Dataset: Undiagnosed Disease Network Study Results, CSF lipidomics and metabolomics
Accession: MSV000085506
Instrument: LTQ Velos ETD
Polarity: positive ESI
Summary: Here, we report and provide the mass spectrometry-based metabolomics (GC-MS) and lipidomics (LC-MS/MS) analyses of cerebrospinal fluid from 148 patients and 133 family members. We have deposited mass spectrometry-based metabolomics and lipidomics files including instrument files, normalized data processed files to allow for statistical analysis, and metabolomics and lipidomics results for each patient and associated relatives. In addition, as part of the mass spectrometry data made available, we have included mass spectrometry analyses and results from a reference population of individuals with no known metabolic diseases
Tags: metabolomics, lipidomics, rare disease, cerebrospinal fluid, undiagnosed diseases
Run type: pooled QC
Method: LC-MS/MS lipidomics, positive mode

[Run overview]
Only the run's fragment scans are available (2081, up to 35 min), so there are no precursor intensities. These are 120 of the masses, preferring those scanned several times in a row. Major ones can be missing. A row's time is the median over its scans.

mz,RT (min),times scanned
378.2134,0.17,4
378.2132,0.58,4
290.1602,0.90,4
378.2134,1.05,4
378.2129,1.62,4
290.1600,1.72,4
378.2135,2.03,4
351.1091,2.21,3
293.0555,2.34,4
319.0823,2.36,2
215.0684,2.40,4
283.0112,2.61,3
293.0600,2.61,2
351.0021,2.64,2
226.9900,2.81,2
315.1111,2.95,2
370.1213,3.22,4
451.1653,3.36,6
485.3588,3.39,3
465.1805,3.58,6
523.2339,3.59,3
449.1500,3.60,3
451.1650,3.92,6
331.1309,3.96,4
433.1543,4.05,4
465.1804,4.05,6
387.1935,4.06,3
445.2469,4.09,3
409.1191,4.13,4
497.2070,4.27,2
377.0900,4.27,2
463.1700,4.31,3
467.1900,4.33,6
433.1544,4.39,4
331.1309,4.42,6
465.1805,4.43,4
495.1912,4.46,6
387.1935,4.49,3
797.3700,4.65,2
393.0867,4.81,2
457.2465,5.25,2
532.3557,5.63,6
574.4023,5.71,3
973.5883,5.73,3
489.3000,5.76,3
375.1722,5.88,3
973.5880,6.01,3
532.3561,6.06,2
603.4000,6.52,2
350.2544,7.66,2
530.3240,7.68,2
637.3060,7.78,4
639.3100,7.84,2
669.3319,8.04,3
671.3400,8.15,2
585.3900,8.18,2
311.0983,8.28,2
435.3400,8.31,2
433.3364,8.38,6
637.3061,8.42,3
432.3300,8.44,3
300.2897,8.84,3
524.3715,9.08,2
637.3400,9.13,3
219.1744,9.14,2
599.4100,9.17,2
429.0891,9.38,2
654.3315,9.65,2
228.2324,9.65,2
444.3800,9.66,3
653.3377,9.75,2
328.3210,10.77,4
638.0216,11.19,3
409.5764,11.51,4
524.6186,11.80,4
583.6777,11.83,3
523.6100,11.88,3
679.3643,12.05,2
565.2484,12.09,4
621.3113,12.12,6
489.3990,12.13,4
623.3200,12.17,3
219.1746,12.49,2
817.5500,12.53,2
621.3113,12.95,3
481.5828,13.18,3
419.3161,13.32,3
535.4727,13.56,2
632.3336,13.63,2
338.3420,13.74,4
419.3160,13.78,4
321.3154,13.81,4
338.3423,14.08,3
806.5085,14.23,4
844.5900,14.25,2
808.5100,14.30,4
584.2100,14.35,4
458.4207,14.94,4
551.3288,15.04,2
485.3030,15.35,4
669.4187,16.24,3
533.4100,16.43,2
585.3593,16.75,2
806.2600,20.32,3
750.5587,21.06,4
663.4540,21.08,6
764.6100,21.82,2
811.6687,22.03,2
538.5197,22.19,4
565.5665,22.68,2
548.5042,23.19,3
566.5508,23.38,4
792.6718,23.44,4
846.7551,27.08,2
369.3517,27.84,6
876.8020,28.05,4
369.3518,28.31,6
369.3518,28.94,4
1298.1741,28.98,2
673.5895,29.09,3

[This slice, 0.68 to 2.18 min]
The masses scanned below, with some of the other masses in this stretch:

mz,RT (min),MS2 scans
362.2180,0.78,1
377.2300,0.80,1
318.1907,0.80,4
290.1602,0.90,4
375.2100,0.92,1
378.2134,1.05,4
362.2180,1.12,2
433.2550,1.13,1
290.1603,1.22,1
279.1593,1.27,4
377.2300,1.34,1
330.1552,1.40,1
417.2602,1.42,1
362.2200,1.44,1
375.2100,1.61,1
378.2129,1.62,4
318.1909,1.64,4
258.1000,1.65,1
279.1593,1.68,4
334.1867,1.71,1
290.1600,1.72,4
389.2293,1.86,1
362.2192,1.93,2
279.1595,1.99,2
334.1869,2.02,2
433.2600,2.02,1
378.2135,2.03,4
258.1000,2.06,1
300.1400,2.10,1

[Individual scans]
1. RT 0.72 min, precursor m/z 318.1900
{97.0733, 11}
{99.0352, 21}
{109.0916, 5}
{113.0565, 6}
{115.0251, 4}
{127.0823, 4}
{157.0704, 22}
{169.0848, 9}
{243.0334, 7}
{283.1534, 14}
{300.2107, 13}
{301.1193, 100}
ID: Ion formula C15H28NO6+; adduct and structure open. A better scan would help confirm this. Much of the strong signal is not assigned to this ion.

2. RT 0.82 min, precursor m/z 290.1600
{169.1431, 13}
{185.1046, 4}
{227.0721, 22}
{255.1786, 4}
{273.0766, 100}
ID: Ion formula C13H24NO6+; adduct and structure open. A better scan would help confirm this. Much of the strong signal is not assigned to this ion.

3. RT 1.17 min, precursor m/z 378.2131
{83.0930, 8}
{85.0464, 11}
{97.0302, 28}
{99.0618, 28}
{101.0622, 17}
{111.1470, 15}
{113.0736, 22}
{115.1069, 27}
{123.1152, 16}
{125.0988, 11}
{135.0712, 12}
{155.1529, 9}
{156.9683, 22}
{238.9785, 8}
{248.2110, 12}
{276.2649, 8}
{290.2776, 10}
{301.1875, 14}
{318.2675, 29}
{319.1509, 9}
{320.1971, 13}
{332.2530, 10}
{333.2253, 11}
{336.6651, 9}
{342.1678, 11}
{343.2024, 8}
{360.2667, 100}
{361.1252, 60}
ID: Best ion formula, uncertain: C17H32NO8+. A better scan would help confirm this. Much of the strong signal is not assigned to this ion.

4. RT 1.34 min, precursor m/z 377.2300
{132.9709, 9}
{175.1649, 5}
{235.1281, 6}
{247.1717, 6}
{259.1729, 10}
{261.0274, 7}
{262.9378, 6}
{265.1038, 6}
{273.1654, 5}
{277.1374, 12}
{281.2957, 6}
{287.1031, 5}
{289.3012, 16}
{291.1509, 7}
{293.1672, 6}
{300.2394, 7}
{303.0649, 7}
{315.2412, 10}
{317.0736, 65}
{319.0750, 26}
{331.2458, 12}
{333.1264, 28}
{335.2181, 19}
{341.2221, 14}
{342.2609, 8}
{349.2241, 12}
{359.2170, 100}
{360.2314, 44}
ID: Best ion formula, uncertain: C20H34NaO5+. Much of the strong signal is not assigned to this ion.

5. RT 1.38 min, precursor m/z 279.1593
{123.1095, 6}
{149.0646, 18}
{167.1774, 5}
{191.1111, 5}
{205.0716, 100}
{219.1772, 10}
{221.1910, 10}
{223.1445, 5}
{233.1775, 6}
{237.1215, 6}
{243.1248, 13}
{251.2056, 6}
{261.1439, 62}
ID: Best ion formula, uncertain: C16H23O4+. Much of the strong signal is not assigned to this ion.

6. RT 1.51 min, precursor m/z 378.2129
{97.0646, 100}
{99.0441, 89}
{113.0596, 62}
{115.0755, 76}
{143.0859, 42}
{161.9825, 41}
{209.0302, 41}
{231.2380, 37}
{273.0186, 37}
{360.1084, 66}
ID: Best ion formula, uncertain: C17H32NO8+. Estimated probability 0.51.
Annotated peaks:
97.0646 = C6H9O+
99.0441 = C5H7O2+
113.0596 = C6H9O2+
115.0755 = C6H11O2+
143.0859 = C11H11+
209.0302 = C6H9O8+

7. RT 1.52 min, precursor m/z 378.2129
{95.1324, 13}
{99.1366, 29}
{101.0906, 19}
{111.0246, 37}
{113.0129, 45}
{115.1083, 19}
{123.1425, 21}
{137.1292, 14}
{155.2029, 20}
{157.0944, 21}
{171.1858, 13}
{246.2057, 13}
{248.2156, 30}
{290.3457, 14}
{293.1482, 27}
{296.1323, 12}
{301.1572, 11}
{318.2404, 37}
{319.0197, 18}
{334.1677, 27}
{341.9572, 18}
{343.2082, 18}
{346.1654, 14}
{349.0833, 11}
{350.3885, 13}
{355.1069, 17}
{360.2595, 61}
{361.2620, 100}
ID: Best ion formula, uncertain: C17H32NO8+. A better scan would help confirm this. Much of the strong signal is not assigned to this ion.

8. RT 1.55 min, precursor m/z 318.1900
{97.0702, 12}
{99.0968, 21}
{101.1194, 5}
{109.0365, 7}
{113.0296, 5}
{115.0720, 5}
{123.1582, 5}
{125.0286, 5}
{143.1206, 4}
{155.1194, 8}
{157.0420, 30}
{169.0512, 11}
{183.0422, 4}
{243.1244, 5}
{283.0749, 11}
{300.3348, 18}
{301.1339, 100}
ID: Ion formula C15H28NO6+; adduct and structure open. A better scan would help confirm this. Much of the strong signal is not assigned to this ion.

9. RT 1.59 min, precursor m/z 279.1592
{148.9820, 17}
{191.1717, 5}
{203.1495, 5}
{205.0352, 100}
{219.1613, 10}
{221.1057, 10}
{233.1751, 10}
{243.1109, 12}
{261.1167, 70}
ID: Ion formula C16H23O4+; adduct and structure open. A better scan would help confirm this. Much of the strong signal is not assigned to this ion.

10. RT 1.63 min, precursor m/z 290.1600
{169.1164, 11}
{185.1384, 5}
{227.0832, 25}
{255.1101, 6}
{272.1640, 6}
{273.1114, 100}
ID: Ion formula C13H24NO6+; adduct and structure open. A better scan would help confirm this. Much of the strong signal is not assigned to this ion.

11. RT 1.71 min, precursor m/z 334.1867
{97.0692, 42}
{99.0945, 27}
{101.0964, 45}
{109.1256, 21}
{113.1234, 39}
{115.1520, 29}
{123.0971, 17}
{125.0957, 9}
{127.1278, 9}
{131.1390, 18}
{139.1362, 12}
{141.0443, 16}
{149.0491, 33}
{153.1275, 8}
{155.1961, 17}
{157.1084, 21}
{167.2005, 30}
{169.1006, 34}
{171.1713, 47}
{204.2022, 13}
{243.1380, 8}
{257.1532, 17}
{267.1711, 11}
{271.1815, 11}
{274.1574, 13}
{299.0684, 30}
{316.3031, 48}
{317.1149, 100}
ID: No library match. Formula: undetermined. By mass alone: 157.1084 C6H13N4O+, 153.1275 C10H17O+, 101.0964 C6H13O+.

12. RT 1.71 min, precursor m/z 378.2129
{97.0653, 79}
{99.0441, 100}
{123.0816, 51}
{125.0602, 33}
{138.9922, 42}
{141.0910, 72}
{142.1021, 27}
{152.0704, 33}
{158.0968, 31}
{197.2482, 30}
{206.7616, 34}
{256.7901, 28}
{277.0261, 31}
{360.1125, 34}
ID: Best ion formula, uncertain: C18H28N5O4+. A better scan would help confirm this. Estimated probability 0.62.
Annotated peaks:
97.0653 = C6H9O+
99.0441 = C5H7O2+
123.0816 = C8H11O+
125.0602 = C7H9O2+
141.0910 = C8H13O2+
152.0704 = C8H10NO2+
158.0968 = C11H12N+

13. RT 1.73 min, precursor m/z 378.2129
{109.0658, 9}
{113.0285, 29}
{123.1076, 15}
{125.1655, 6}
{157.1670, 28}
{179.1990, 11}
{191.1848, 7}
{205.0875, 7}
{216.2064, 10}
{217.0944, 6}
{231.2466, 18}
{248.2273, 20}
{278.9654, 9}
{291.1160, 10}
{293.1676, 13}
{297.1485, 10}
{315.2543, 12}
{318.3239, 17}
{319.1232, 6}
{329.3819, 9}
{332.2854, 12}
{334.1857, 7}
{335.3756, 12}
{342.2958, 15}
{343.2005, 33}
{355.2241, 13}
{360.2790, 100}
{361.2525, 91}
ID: Best ion formula, uncertain: C18H28N5O4+. A better scan would help confirm this. Much of the strong signal is not assigned to this ion.

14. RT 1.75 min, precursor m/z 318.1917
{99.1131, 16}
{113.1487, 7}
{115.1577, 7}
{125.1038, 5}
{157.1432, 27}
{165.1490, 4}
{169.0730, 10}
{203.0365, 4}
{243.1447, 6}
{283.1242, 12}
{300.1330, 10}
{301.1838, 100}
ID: Ion formula C15H28NO6+; adduct and structure open. A better scan would help confirm this. Much of the strong signal is not assigned to this ion.

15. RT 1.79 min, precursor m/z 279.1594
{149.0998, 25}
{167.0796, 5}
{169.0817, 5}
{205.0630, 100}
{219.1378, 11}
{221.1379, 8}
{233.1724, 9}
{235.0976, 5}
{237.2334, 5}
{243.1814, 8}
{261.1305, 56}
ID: Ion formula C16H23O4+; adduct and structure open. A better scan would help confirm this. Much of the strong signal is not assigned to this ion.

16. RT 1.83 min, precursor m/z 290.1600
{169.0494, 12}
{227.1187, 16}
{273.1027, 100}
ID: Ion formula C13H24NO6+; adduct and structure open. A better scan would help confirm this. Much of the strong signal is not assigned to this ion.

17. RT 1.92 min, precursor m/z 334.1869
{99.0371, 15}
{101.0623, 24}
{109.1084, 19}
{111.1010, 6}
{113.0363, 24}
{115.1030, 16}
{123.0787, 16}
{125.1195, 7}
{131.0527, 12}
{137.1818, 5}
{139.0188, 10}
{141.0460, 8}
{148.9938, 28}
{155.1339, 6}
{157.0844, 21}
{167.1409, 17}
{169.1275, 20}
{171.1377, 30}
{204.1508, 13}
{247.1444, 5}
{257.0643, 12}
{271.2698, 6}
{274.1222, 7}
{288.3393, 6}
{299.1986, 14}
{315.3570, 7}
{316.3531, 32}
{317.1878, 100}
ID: Best ion formula, uncertain: C15H28NO7+. A better scan would help confirm this. Much of the strong signal is not assigned to this ion.

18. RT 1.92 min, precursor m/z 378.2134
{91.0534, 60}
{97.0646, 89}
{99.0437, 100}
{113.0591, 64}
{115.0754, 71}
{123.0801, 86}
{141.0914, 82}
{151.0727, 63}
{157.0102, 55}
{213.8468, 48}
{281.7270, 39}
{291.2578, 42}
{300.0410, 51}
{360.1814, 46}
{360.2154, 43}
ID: Best ion formula, uncertain: C17H32NO8+. A better scan would help confirm this. Estimated probability 0.70.
Annotated peaks:
91.0534 = C7H7+
97.0646 = C6H9O+
99.0437 = C5H7O2+
113.0591 = C6H9O2+
115.0754 = C6H11O2+
123.0801 = C8H11O+
141.0914 = C8H13O2+

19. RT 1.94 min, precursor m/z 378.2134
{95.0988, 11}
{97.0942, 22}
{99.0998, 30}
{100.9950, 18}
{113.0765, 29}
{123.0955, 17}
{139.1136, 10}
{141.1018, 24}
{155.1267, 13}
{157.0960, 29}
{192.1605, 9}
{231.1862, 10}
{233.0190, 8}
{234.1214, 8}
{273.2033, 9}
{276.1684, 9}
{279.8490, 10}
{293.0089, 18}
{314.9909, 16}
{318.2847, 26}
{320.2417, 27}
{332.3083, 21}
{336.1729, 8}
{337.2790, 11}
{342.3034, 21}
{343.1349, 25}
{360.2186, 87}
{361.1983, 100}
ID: Best ion formula, uncertain: C17H32NO8+. A better scan would help confirm this. Much of the strong signal is not assigned to this ion.

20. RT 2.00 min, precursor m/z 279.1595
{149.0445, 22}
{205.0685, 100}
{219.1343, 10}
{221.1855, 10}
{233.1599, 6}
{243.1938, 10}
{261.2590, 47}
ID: Ion formula C16H23O4+; adduct and structure open. A better scan would help confirm this. Much of the strong signal is not assigned to this ion.

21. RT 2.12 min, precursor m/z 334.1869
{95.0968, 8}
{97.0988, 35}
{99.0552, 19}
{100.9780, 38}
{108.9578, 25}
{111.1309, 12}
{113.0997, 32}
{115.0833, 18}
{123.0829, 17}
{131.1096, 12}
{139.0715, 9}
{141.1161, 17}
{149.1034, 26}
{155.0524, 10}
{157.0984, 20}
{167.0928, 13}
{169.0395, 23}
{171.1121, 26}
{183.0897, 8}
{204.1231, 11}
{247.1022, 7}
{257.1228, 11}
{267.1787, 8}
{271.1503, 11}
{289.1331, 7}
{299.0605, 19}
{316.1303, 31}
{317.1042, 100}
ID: Best ion formula, uncertain: C15H28NO7+. A better scan would help confirm this. Much of the strong signal is not assigned to this ion.

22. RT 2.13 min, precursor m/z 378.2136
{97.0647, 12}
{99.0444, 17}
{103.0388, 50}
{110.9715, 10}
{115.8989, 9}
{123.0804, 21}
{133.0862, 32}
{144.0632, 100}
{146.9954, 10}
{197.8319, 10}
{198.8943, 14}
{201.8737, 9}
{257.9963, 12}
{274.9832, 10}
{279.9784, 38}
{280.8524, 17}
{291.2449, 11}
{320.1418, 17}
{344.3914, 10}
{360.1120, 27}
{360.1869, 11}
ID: Best ion formula, uncertain: C17H32NO8+. A better scan would help confirm this.

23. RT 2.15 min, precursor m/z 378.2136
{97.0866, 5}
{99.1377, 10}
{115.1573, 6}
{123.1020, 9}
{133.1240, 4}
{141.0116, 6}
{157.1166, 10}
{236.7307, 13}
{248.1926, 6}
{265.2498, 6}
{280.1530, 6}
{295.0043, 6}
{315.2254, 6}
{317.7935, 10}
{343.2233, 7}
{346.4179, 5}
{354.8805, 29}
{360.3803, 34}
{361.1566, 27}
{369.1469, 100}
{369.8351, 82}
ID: Best ion formula, uncertain: C17H32NO8+. A better scan would help confirm this. Much of the strong signal is not assigned to this ion.

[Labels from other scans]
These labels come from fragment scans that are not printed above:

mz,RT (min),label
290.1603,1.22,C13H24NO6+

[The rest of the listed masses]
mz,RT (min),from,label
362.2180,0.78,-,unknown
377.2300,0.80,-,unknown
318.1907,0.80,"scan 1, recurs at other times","probably C15H28NO6+ (the spectrum may be mixed) (perhaps background, or a peak's tail)"
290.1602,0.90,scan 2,probably C13H24NO6+ (the spectrum may be mixed)
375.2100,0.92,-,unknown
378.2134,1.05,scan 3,tentatively C17H32NO8+ (the spectrum may be mixed)
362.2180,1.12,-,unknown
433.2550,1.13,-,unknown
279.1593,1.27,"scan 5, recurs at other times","tentatively C16H23O4+ (the spectrum may be mixed) (perhaps background, or a peak's tail)"
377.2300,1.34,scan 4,tentatively C20H34NaO5+ (the spectrum may be mixed)
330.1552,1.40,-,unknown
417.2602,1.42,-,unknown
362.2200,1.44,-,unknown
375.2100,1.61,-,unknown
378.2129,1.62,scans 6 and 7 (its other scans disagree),tentatively C17H32NO8+
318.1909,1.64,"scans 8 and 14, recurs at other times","probably C15H28NO6+ (the spectrum may be mixed) (perhaps background, or a peak's tail)"
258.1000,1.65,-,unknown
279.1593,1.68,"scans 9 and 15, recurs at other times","probably C16H23O4+ (the spectrum may be mixed) (perhaps background, or a peak's tail)"
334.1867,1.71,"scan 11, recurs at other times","unknown (perhaps background, or a peak's tail)"
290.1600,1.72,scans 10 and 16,probably C13H24NO6+ (the spectrum may be mixed)
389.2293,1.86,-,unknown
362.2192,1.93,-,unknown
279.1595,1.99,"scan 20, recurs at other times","probably C16H23O4+ (the spectrum may be mixed) (perhaps background, or a peak's tail)"
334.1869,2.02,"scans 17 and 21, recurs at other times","tentatively C15H28NO7+ (the spectrum may be mixed) (perhaps background, or a peak's tail)"
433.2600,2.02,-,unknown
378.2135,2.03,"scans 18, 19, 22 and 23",tentatively C17H32NO8+
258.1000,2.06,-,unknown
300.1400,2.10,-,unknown